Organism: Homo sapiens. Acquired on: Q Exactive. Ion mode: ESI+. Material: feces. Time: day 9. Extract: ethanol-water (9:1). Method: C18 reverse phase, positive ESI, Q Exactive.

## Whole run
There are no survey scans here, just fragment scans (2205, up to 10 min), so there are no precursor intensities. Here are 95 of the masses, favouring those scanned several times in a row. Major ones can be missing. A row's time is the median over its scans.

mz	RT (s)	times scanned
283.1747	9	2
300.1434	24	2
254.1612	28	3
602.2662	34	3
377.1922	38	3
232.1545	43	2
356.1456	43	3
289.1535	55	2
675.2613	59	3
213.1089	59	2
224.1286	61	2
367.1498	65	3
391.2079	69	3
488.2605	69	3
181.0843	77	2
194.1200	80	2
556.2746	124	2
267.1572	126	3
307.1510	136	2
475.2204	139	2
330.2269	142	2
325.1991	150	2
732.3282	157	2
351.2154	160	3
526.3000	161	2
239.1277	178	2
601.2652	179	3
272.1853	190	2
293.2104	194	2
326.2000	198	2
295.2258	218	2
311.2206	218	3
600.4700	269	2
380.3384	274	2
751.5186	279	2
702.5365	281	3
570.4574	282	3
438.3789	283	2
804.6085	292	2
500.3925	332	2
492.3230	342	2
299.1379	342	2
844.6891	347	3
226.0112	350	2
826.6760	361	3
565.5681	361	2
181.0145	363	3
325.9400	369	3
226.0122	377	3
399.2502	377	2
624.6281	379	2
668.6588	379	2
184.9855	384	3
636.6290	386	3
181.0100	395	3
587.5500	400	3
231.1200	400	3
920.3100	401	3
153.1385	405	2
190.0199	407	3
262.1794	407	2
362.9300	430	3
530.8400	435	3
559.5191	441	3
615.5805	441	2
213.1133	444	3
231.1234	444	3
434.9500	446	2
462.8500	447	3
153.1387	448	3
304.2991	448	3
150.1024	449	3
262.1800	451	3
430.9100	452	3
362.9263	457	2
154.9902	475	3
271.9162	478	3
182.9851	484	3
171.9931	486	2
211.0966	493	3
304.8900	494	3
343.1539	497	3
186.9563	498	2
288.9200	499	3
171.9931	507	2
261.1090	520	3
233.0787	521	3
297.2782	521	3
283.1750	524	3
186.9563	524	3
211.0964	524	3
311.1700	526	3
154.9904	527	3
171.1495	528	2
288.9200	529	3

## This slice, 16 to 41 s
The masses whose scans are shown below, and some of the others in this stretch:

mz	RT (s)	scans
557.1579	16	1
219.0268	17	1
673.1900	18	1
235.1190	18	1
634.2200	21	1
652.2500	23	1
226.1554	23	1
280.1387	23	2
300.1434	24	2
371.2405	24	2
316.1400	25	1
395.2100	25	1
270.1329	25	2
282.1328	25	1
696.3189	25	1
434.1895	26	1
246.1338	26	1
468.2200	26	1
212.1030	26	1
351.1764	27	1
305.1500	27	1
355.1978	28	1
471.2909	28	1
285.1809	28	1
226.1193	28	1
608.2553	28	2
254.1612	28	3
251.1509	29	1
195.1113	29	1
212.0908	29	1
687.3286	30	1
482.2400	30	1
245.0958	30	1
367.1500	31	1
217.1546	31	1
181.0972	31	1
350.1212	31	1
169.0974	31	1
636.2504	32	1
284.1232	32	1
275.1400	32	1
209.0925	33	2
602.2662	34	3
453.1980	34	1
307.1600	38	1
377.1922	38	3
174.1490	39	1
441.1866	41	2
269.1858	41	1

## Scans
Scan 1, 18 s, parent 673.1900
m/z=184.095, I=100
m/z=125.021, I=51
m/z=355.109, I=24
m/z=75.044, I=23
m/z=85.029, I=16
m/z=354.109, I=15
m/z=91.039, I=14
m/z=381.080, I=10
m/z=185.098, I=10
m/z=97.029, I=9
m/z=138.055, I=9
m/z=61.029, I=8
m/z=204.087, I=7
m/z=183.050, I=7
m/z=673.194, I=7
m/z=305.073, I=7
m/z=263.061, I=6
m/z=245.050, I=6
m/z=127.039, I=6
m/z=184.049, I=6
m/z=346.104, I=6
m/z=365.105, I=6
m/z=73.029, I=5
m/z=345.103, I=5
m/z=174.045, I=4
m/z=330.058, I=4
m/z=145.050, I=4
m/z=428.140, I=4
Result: By mass alone: 91.039 C3H7O3+, 85.029 C4H5O2+, 75.044 C3H7O2+, 73.029 C3H5O2+, 61.029 C2H5O2+.

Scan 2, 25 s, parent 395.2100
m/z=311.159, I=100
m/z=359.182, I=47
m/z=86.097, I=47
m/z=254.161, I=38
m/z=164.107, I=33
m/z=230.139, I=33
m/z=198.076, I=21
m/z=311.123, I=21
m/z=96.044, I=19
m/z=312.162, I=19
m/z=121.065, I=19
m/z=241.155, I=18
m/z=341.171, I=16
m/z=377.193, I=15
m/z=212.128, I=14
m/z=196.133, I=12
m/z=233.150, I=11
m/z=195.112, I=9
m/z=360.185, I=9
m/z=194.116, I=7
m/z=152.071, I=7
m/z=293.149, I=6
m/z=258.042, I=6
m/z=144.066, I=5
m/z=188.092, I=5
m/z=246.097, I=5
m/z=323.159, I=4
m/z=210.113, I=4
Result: By mass alone: 144.066 C6H10NO3+, 86.097 C5H12N+.

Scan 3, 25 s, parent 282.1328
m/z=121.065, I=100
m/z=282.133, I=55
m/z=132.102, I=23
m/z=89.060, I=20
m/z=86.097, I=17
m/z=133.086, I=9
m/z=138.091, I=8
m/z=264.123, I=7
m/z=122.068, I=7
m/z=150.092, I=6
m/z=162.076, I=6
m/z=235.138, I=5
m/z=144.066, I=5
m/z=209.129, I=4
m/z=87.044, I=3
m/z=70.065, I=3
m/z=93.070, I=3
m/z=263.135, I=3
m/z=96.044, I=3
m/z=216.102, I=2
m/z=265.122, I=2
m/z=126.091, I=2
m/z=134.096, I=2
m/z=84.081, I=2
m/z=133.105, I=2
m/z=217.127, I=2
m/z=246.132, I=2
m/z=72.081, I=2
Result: The ion is C14H20NO5+. Confidence 1.00.
Peak assignments:
  m/z 86.097 C5H12N+ (loss of C9H8O5)
  m/z 89.060 C4H9O2+ (loss of C10H11NO3)
  m/z 121.065 C8H9O+ (loss of C6H11NO4)
  m/z 132.102 C6H14NO2+ (loss of C8H6O3)
  m/z 133.086 C6H13O3+ (loss of C8H7NO2)
  m/z 138.091 C8H12NO+ (loss of C6H8O4)
  m/z 144.066 C6H10NO3+ (loss of C8H10O2)
  m/z 150.092 C9H12NO+ (loss of C5H8O4)
  m/z 162.076 C6H12NO4+ (loss of C8H8O)
  m/z 264.123 C14H18NO4+ (loss of H2O)
  m/z 282.133 C14H20NO5+ (precursor)
Possible structures for C14H21NO6 [M+H-H2O]+ (probability):
  OCC1OC(O)(CNCCc2ccc(O)cc2)C(O)C1O (in silico): 5%
  O=CC(NCCc1ccccc1O)C(O)C(O)C(O)CO: 4%
  O=C(CNCCc1ccc(O)cc1)C(O)C(O)C(O)CO (in silico): 3%
  other: 88%

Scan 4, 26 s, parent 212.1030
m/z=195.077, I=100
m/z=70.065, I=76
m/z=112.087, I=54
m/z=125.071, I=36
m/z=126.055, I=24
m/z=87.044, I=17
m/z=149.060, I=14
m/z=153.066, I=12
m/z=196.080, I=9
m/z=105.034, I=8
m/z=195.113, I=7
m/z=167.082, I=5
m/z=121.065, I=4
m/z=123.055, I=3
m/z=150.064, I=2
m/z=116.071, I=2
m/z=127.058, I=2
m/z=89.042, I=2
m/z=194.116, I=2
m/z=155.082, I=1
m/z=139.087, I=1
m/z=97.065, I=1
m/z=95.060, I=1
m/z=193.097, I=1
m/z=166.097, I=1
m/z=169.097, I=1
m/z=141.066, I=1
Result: The ion is C9H14N3O3+. Confidence 1.00. Class: Carboxylic acids and derivatives.
Peak assignments:
  m/z 70.065 C4H8N+ (loss of C5H6N2O3)
  m/z 87.044 C4H7O2+ (loss of C5H7N3O)
  m/z 105.034 C7H5O+ (loss of C2H9N3O2)
  m/z 112.087 C5H10N3+ (loss of C4H4O3)
  m/z 121.065 C8H9O+ (loss of CH5N3O2)
  m/z 125.071 C6H9N2O+ (loss of C3H5NO2)
  m/z 126.055 C6H8NO2+ (loss of C3H6N2O)
  m/z 153.066 C7H9N2O2+ (loss of C2H5NO)
  m/z 167.082 C8H11N2O2+ (loss of CH3NO)
  m/z 195.077 C9H11N2O3+ (loss of NH3)

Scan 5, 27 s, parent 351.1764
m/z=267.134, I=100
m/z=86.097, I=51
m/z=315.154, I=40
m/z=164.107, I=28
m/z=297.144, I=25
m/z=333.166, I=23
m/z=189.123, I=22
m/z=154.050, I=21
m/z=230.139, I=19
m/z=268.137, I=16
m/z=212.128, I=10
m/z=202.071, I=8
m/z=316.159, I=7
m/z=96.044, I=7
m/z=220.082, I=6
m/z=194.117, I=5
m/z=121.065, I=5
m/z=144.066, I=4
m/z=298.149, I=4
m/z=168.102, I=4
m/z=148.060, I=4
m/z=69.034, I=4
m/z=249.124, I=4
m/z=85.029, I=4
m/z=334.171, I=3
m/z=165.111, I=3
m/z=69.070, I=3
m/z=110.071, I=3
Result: Ion C14H27N2O8+, likely [M+H]+ of C14H26N2O8; structure open. Confidence 0.98. Class: Carboxylic acids and derivatives.
Peak assignments:
  m/z 86.097 C5H12N+
  m/z 96.044 C5H6NO+
  m/z 121.065 C8H9O+
  m/z 144.066 C6H10NO3+
  m/z 154.050 C7H8NO3+
  m/z 164.107 C10H14NO+
  m/z 168.102 C9H14NO2+ (loss of C5H13NO6)
  m/z 189.123 C8H17N2O3+ (loss of C6H10O5)
  m/z 194.117 C11H16NO2+
  m/z 202.071 C8H12NO5+ (loss of C6H15NO3)
  m/z 212.128 C11H18NO3+ (loss of C3H9NO5)
  m/z 220.082 C8H14NO6+ (loss of C6H13NO2)
  m/z 230.139 C11H20NO4+ (loss of C3H7NO4)
  m/z 267.134 C13H19N2O4+
  m/z 297.144 C14H21N2O5+ (loss of 3 H2O)
  m/z 315.154 C14H23N2O6+ (loss of 2 H2O)
  m/z 333.166 C14H25N2O7+ (loss of H2O)
Possible structures for C14H26N2O8 [M+H]+ (probability):
  CC(C)CC(NCC(=O)C(O)C(O)C(O)CO)C(=O)NCC(=O)O (in silico): 10%
  CC(C)CC(NC(C=O)C(O)C(O)C(O)CO)C(=O)NCC(=O)O (in silico): 3%
  other: 87%

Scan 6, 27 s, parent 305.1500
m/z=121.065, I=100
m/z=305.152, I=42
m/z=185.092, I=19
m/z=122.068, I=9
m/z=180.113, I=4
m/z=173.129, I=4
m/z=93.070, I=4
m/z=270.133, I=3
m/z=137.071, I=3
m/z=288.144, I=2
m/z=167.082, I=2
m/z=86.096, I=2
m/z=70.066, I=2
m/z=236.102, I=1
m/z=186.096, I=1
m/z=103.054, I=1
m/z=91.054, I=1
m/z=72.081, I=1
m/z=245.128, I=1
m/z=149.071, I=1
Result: Best ion formula, uncertain: C16H21N2O4+. Confidence 0.57.
Peak assignments:
  m/z 121.065 C8H9O+ (loss of C8H12N2O3)
  m/z 173.129 C8H17N2O2+ (loss of C8H4O2)
  m/z 185.092 C8H13N2O3+ (loss of C8H8O)
  m/z 305.152 C16H21N2O4+ (precursor)

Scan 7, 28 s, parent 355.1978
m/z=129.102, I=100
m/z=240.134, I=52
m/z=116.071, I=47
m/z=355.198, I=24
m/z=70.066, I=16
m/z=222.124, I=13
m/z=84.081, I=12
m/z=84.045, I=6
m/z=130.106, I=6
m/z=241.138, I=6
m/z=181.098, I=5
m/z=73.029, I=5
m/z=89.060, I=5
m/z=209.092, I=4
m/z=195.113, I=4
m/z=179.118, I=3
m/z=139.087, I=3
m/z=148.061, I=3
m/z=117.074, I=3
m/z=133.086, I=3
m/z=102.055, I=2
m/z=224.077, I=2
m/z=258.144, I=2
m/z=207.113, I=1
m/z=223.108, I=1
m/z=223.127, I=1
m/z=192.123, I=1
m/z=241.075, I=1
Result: Ion C16H27N4O5+, likely [M+H]+ of C16H26N4O5; structure open. Confidence 0.97.
Peak assignments:
  m/z 70.066 C4H8N+
  m/z 73.029 C3H5O2+
  m/z 84.045 C4H6NO+
  m/z 84.081 C5H10N+
  m/z 89.060 C4H9O2+
  m/z 116.071 C5H10NO2+
  m/z 129.102 C6H13N2O+
  m/z 181.098 C9H13N2O2+ (loss of C7H14N2O3)
  m/z 222.124 C11H16N3O2+ (loss of C5H11NO3)
  m/z 240.134 C11H18N3O3+ (loss of C5H9NO2)
  m/z 355.198 C16H27N4O5+ (precursor)
Possible structures for C16H26N4O5 [M+H]+ (probability):
  NCCCCC(NC(=O)C1CCC(=O)N1)C(=O)N1CCCC1C(=O)O (in silico): 21%
  other: 79%

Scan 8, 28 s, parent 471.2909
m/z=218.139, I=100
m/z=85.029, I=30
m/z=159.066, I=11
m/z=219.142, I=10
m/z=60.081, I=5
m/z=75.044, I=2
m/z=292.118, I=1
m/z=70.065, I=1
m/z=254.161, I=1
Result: By mass alone: 85.029 C4H5O2+, 60.081 C3H10N+.

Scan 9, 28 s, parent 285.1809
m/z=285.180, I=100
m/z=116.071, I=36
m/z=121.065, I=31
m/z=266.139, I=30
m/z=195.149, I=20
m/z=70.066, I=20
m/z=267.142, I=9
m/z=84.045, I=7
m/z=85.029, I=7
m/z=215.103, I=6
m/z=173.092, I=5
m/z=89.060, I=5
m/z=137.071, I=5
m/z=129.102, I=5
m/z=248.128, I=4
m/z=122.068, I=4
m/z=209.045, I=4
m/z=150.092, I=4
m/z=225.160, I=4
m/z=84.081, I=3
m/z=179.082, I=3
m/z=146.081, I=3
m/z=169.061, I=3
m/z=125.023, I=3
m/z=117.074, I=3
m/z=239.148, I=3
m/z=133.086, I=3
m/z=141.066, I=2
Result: Tentative formulas, best first: C14H25N2O4+, score 0.18. Precursor loses C2H4O2 to 225.160. By mass alone: 169.061 C7H9N2O3+, 146.081 C6H12NO3+, 141.066 C6H9N2O2+, 116.071 C5H10NO2+, 89.060 C4H9O2+, 85.029 C4H5O2+, 84.081 C5H10N+, 84.045 C4H6NO+, 70.066 C4H8N+.

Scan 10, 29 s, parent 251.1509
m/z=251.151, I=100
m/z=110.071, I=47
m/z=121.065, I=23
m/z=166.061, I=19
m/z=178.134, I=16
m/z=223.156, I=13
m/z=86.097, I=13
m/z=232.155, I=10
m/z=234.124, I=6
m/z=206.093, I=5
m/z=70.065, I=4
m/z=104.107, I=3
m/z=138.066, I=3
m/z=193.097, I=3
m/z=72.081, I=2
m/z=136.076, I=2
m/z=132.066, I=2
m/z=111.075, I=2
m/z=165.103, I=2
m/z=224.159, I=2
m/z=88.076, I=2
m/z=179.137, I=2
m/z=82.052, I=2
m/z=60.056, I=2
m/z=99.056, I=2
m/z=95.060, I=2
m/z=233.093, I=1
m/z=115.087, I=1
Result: Best ion formula, uncertain: C12H19N4O2+. Confidence 0.83. Class: Carboxylic acids and derivatives.
Peak assignments:
  m/z 70.065 C4H8N+ (loss of C8H11N3O2)
  m/z 72.081 C4H10N+ (loss of C8H9N3O2)
  m/z 86.097 C5H12N+ (loss of C7H7N3O2)
  m/z 104.107 C5H14NO+ (loss of C7H5N3O)
  m/z 110.071 C5H8N3+ (loss of C7H11NO2)
  m/z 121.065 C8H9O+ (loss of C4H10N4O)
  m/z 136.076 C8H10NO+ (loss of C4H9N3O)
  m/z 138.066 C6H8N3O+ (loss of C6H11NO)
  m/z 165.103 C9H13N2O+ (loss of C3H6N2O)
  m/z 166.061 C7H8N3O2+ (loss of C5H11N)
  m/z 178.134 C10H16N3+ (loss of C2H3NO2)
  m/z 193.097 C10H13N2O2+ (loss of C2H6N2)
  m/z 206.093 C10H12N3O2+ (loss of C2H7N)
  m/z 223.156 C11H19N4O+ (loss of CO)
  m/z 234.124 C12H16N3O2+ (loss of NH3)
  m/z 251.151 C12H19N4O2+ (precursor)

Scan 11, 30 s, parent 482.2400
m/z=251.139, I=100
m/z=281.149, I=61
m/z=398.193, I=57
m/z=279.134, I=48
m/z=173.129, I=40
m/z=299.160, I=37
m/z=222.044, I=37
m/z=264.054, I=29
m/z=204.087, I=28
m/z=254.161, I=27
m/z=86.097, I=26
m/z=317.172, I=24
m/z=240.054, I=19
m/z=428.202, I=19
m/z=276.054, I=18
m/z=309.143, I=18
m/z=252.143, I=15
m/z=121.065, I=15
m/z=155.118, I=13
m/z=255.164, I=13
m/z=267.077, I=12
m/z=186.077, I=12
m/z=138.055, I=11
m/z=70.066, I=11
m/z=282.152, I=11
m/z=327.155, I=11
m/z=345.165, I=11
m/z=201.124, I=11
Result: By mass alone: 86.097 C5H12N+, 70.066 C4H8N+.

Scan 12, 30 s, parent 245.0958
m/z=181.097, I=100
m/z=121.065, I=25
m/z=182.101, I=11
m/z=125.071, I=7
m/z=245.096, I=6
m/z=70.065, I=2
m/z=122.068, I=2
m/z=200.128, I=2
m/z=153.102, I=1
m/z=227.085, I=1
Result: The ion is C10H17N2O3S+. Confidence 1.00. Class: Carboxylic acids and derivatives.
Peak assignments:
  m/z 121.065 C8H9O+ (loss of C2H8N2O2S)
  m/z 125.071 C6H9N2O+ (loss of C4H8O2S)
  m/z 181.097 C9H13N2O2+ (loss of CH4OS)
  m/z 245.096 C10H17N2O3S+ (precursor)

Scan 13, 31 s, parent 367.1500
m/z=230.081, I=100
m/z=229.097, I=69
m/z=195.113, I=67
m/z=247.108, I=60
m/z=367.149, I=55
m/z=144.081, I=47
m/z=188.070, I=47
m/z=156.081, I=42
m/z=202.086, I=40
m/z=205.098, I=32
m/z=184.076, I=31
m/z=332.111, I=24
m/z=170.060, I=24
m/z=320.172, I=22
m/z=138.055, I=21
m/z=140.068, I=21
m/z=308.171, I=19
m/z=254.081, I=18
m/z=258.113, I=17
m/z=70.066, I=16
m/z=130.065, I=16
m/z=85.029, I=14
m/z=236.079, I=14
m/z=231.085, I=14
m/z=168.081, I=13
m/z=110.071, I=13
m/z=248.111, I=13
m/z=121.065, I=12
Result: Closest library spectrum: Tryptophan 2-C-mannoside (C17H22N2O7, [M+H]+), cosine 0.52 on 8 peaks; too weak to name it. Tentative formulas, best first: C17H23N2O7+, score 0.56. If C17H23N2O7+: assigned product ions: 332.111 C17H18NO6+, 258.113 C15H16NO3+, 254.081 C15H12NO3+, 247.108 C13H15N2O3+, 230.081 C13H12NO3+, 229.097 C13H13N2O2+, 205.098 C11H13N2O2+, 202.086 C12H12NO2+, 195.113 C10H15N2O2+, 188.070 C11H10NO2+, 184.076 C12H10NO+, 170.060 C11H8NO+, 168.081 C12H10N+, 156.081 C11H10N+, 144.081 C10H10N+, 138.055 C7H8NO2+, 130.065 C9H8N+, 121.065 C8H9O+, 85.029 C4H5O2+, 70.066 C4H8N+. Precursor loses C6H10O5 to 205.098.

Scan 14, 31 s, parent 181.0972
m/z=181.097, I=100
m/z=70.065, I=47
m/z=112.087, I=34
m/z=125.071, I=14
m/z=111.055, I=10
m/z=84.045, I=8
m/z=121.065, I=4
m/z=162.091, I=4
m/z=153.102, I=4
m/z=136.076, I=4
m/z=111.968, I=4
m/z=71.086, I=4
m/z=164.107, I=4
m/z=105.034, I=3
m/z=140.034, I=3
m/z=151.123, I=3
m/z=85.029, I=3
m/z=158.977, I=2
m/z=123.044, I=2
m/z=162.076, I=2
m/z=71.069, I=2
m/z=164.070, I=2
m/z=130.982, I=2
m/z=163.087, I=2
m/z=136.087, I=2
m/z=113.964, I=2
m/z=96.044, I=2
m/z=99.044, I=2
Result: The ion is C9H13N2O2+. May be an in-source fragment. Confidence 0.97.
Peak assignments:
  m/z 70.065 C4H8N+ (loss of C5H5NO2)
  m/z 71.086 C5H11+ (loss of C4H2N2O2)
  m/z 84.045 C4H6NO+ (loss of C5H7NO)
  m/z 85.029 C4H5O2+ (loss of C5H8N2)
  m/z 105.034 C7H5O+ (loss of C2H8N2O)
  m/z 111.055 C5H7N2O+ (loss of C4H6O)
  m/z 121.065 C8H9O+ (loss of CH4N2O)
  m/z 123.044 C7H7O2+ (loss of C2H6N2)
  m/z 125.071 C6H9N2O+ (loss of C3H4O)
  m/z 136.076 C8H10NO+ (loss of CH3NO)
  m/z 153.102 C8H13N2O+ (loss of CO)
  m/z 181.097 C9H13N2O2+ (precursor)

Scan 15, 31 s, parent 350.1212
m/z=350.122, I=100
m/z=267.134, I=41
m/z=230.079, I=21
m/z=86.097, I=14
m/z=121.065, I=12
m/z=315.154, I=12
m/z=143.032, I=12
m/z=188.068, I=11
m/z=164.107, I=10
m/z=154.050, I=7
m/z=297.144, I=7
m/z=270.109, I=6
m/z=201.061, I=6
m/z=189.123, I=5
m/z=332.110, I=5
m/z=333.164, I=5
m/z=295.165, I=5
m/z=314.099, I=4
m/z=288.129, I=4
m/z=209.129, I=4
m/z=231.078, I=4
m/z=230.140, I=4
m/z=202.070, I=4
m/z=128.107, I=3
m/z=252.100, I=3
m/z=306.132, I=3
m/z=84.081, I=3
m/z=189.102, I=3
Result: Ion C15H21NNaO7+, likely [M+Na]+ of C15H21NO7; structure open. Confidence 0.92. Class: Carboxylic acids and derivatives. A better scan would help confirm this.
Peak assignments:
  m/z 84.081 C5H10N+
  m/z 86.097 C5H12N+
  m/z 121.065 C8H9O+
  m/z 128.107 C7H14NO+
  m/z 143.032 C4H8NaO4+
  m/z 154.050 C7H8NO3+ (loss of C8H13NaO4)
  m/z 164.107 C10H14NO+ (loss of C5H7NaO6)
  m/z 188.068 C9H11NNaO2+ (loss of C6H10O5)
  m/z 202.070 C8H12NO5+ (loss of C7H9NaO2)
  m/z 230.079 C11H13NNaO3+ (loss of C4H8O4)
  m/z 230.140 C11H20NO4+ (loss of C4HNaO3)
  m/z 270.109 C14H17NNaO3+ (loss of CH4O4)
  m/z 306.132 C14H21NNaO5+ (loss of CO2)
  m/z 332.110 C15H19NNaO6+ (loss of H2O)
  m/z 350.122 C15H21NNaO7+ (precursor)

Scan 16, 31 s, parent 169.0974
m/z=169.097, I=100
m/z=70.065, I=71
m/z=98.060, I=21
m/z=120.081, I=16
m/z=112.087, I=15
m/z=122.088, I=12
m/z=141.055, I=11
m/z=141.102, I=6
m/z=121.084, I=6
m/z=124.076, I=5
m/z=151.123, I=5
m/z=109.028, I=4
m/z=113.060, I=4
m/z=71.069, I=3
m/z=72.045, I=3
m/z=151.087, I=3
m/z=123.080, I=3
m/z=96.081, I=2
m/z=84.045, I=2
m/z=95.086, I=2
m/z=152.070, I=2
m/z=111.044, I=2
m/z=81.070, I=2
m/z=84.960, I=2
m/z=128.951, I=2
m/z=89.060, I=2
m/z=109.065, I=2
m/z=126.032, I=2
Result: Ion C8H13N2O2+, likely [M+H]+ of C8H12N2O2; structure open. Confidence 0.93.
Peak assignments:
  m/z 70.065 C4H8N+ (loss of C4H5NO2)
  m/z 72.045 C3H6NO+ (loss of C5H7NO)
  m/z 98.060 C5H8NO+ (loss of C3H5NO)
  m/z 109.028 C6H5O2+ (loss of C2H8N2)
  m/z 113.060 C6H9O2+ (loss of C2H4N2)
  m/z 124.076 C7H10NO+ (loss of CH3NO)
  m/z 141.102 C7H13N2O+ (loss of CO)
  m/z 151.087 C8H11N2O+ (loss of H2O)
  m/z 169.097 C8H13N2O2+ (precursor)
Possible structures for C8H12N2O2 [M+H]+ (probability):
  Cyclo(-Ala-Pro), CC1N=C(O)C2CCCN2C1=O: 48%
  other: 52%

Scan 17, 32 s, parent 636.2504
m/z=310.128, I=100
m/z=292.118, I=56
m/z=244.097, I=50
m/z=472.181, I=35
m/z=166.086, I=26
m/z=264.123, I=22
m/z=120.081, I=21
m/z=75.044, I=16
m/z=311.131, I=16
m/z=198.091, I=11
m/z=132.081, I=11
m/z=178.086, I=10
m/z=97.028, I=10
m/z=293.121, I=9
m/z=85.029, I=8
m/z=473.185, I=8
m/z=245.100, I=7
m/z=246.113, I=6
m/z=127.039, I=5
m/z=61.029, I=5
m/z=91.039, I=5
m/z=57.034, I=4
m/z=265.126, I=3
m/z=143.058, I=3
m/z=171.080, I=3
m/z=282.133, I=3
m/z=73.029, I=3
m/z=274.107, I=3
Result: Ion C27H42NO16+, likely [M+H]+ of C27H41NO16; structure open. Confidence 0.98. Class: Organooxygen compounds.
Peak assignments:
  m/z 61.029 C2H5O2+
  m/z 75.044 C3H7O2+
  m/z 85.029 C4H5O2+
  m/z 91.039 C3H7O3+
  m/z 97.028 C5H5O2+
  m/z 120.081 C8H10N+
  m/z 127.039 C6H7O3+
  m/z 132.081 C9H10N+
  m/z 166.086 C9H12NO2+
  m/z 178.086 C10H12NO2+
  m/z 198.091 C13H12NO+
  m/z 244.097 C14H14NO3+
  m/z 246.113 C14H16NO3+
  m/z 264.123 C14H18NO4+
  m/z 292.118 C15H18NO5+
  m/z 310.128 C15H20NO6+
  m/z 472.181 C21H30NO11+ (loss of C6H12O5)

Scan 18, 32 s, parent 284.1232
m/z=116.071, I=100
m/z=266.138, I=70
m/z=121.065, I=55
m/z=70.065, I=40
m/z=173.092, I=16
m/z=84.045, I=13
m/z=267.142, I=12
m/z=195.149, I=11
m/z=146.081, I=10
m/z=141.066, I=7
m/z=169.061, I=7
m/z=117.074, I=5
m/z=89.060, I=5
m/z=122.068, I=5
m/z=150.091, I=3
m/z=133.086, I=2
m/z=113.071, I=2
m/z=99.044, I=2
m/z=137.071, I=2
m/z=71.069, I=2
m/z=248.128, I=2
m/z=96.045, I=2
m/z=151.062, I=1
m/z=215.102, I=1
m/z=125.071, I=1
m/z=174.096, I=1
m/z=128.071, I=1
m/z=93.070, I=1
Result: Ion C12H18N3O5+, likely [M+H]+ of C12H17N3O5; structure open. A better scan would help confirm this. Confidence 0.74.
Peak assignments:
  m/z 70.065 C4H8N+
  m/z 84.045 C4H6NO+
  m/z 89.060 C4H9O2+ (loss of C8H9N3O3)
  m/z 116.071 C5H10NO2+ (loss of C7H8N2O3)
  m/z 121.065 C8H9O+ (loss of C4H9N3O4)
  m/z 141.066 C6H9N2O2+ (loss of C6H9NO3)
  m/z 146.081 C6H12NO3+ (loss of C6H6N2O2)
  m/z 169.061 C7H9N2O3+ (loss of C5H9NO2)
  m/z 173.092 C7H13N2O3+ (loss of C5H5NO2)
Possible structures for C12H17N3O5 [M+H]+ (probability):
  O=C1CCC(C(=O)NCC(=O)N2CCCC2C(=O)O)N1: 45%
  Cyclopetide 2, O=C(O)CCC1N=C(O)C2CCCN2C(=O)CN=C1O: 3%
  other: 52%

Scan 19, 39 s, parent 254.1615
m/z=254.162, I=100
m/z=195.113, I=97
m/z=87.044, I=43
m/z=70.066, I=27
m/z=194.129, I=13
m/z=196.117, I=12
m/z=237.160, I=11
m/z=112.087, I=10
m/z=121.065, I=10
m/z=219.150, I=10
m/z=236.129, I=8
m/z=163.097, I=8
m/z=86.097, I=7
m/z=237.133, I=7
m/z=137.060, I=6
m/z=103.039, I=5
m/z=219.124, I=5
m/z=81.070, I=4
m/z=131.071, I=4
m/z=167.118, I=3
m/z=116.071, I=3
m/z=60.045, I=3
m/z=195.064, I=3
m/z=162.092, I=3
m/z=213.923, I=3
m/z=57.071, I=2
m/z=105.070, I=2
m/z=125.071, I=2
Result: Ion C11H20N5O2+, likely [M+H]+ of C11H19N5O2; structure open. Confidence 0.72.
Peak assignments:
  m/z 70.066 C4H8N+ (loss of C7H12N4O2)
  m/z 81.070 C6H9+ (loss of C5H11N5O2)
  m/z 86.097 C5H12N+ (loss of C6H8N4O2)
  m/z 87.044 C4H7O2+ (loss of C7H13N5)
  m/z 112.087 C5H10N3+ (loss of C6H10N2O2)
  m/z 121.065 C8H9O+ (loss of C3H11N5O)
  m/z 137.060 C8H9O2+ (loss of C3H11N5)
  m/z 163.097 C8H11N4+ (loss of C3H9NO2)
  m/z 194.129 C10H16N3O+ (loss of CH4N2O)
  m/z 195.113 C10H15N2O2+ (loss of CH5N3)
  m/z 219.124 C11H15N4O+ (loss of H2O + NH3)
  m/z 237.133 C11H17N4O2+ (loss of NH3)
  m/z 254.162 C11H20N5O2+ (precursor)
Possible structures for C11H19N5O2 [M+H]+ (probability):
  Verpacamide A, NC(N)=NCCCC1NC(=O)C2CCCN2C1=O: 39%
  other: 61%

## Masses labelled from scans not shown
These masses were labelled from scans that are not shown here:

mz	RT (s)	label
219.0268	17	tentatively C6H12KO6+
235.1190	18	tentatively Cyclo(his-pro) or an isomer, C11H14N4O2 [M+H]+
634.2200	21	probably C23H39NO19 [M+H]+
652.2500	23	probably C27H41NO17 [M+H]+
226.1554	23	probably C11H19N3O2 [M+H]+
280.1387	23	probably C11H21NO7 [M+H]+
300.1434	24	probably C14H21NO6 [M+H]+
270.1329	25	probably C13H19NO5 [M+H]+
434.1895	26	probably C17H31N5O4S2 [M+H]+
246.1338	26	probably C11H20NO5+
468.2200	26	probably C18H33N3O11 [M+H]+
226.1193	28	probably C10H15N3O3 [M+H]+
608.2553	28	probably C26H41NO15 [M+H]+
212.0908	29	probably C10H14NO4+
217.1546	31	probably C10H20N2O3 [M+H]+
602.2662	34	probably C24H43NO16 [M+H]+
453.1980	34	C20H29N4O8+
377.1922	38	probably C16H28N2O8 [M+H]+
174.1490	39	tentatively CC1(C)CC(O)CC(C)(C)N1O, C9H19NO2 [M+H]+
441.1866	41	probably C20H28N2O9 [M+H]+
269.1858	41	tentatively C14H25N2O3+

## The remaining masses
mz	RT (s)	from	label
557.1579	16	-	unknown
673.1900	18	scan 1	unknown
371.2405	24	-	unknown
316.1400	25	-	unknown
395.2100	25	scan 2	unknown
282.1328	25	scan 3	C14H20NO5+
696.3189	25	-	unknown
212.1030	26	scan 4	C9H14N3O3+
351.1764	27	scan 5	probably C14H26N2O8 [M+H]+
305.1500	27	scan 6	tentatively C16H21N2O4+
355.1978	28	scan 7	probably C16H26N4O5 [M+H]+
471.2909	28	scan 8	unknown
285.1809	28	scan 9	unknown
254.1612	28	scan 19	probably C11H19N5O2 [M+H]+
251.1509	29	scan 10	tentatively C12H19N4O2+
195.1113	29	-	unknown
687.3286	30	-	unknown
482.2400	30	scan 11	unknown
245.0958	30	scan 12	C10H17N2O3S+
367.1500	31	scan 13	unknown
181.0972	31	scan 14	C9H13N2O2+
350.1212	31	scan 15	probably C15H21NO7 [M+Na]+
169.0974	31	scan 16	probably C8H12N2O2 [M+H]+
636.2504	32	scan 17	probably C27H41NO16 [M+H]+
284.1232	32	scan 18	probably C12H17N3O5 [M+H]+
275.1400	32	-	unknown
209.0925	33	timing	probably [M+H-NH3]+ of the molecule that gives 226.1193 (C10H15N3O3)
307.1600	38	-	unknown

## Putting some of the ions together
- At 28 s, 2 masses probably come from one molecule, C10H15N3O3: 226.1193 [M+H]+ and 209.0925 [M+H-NH3]+.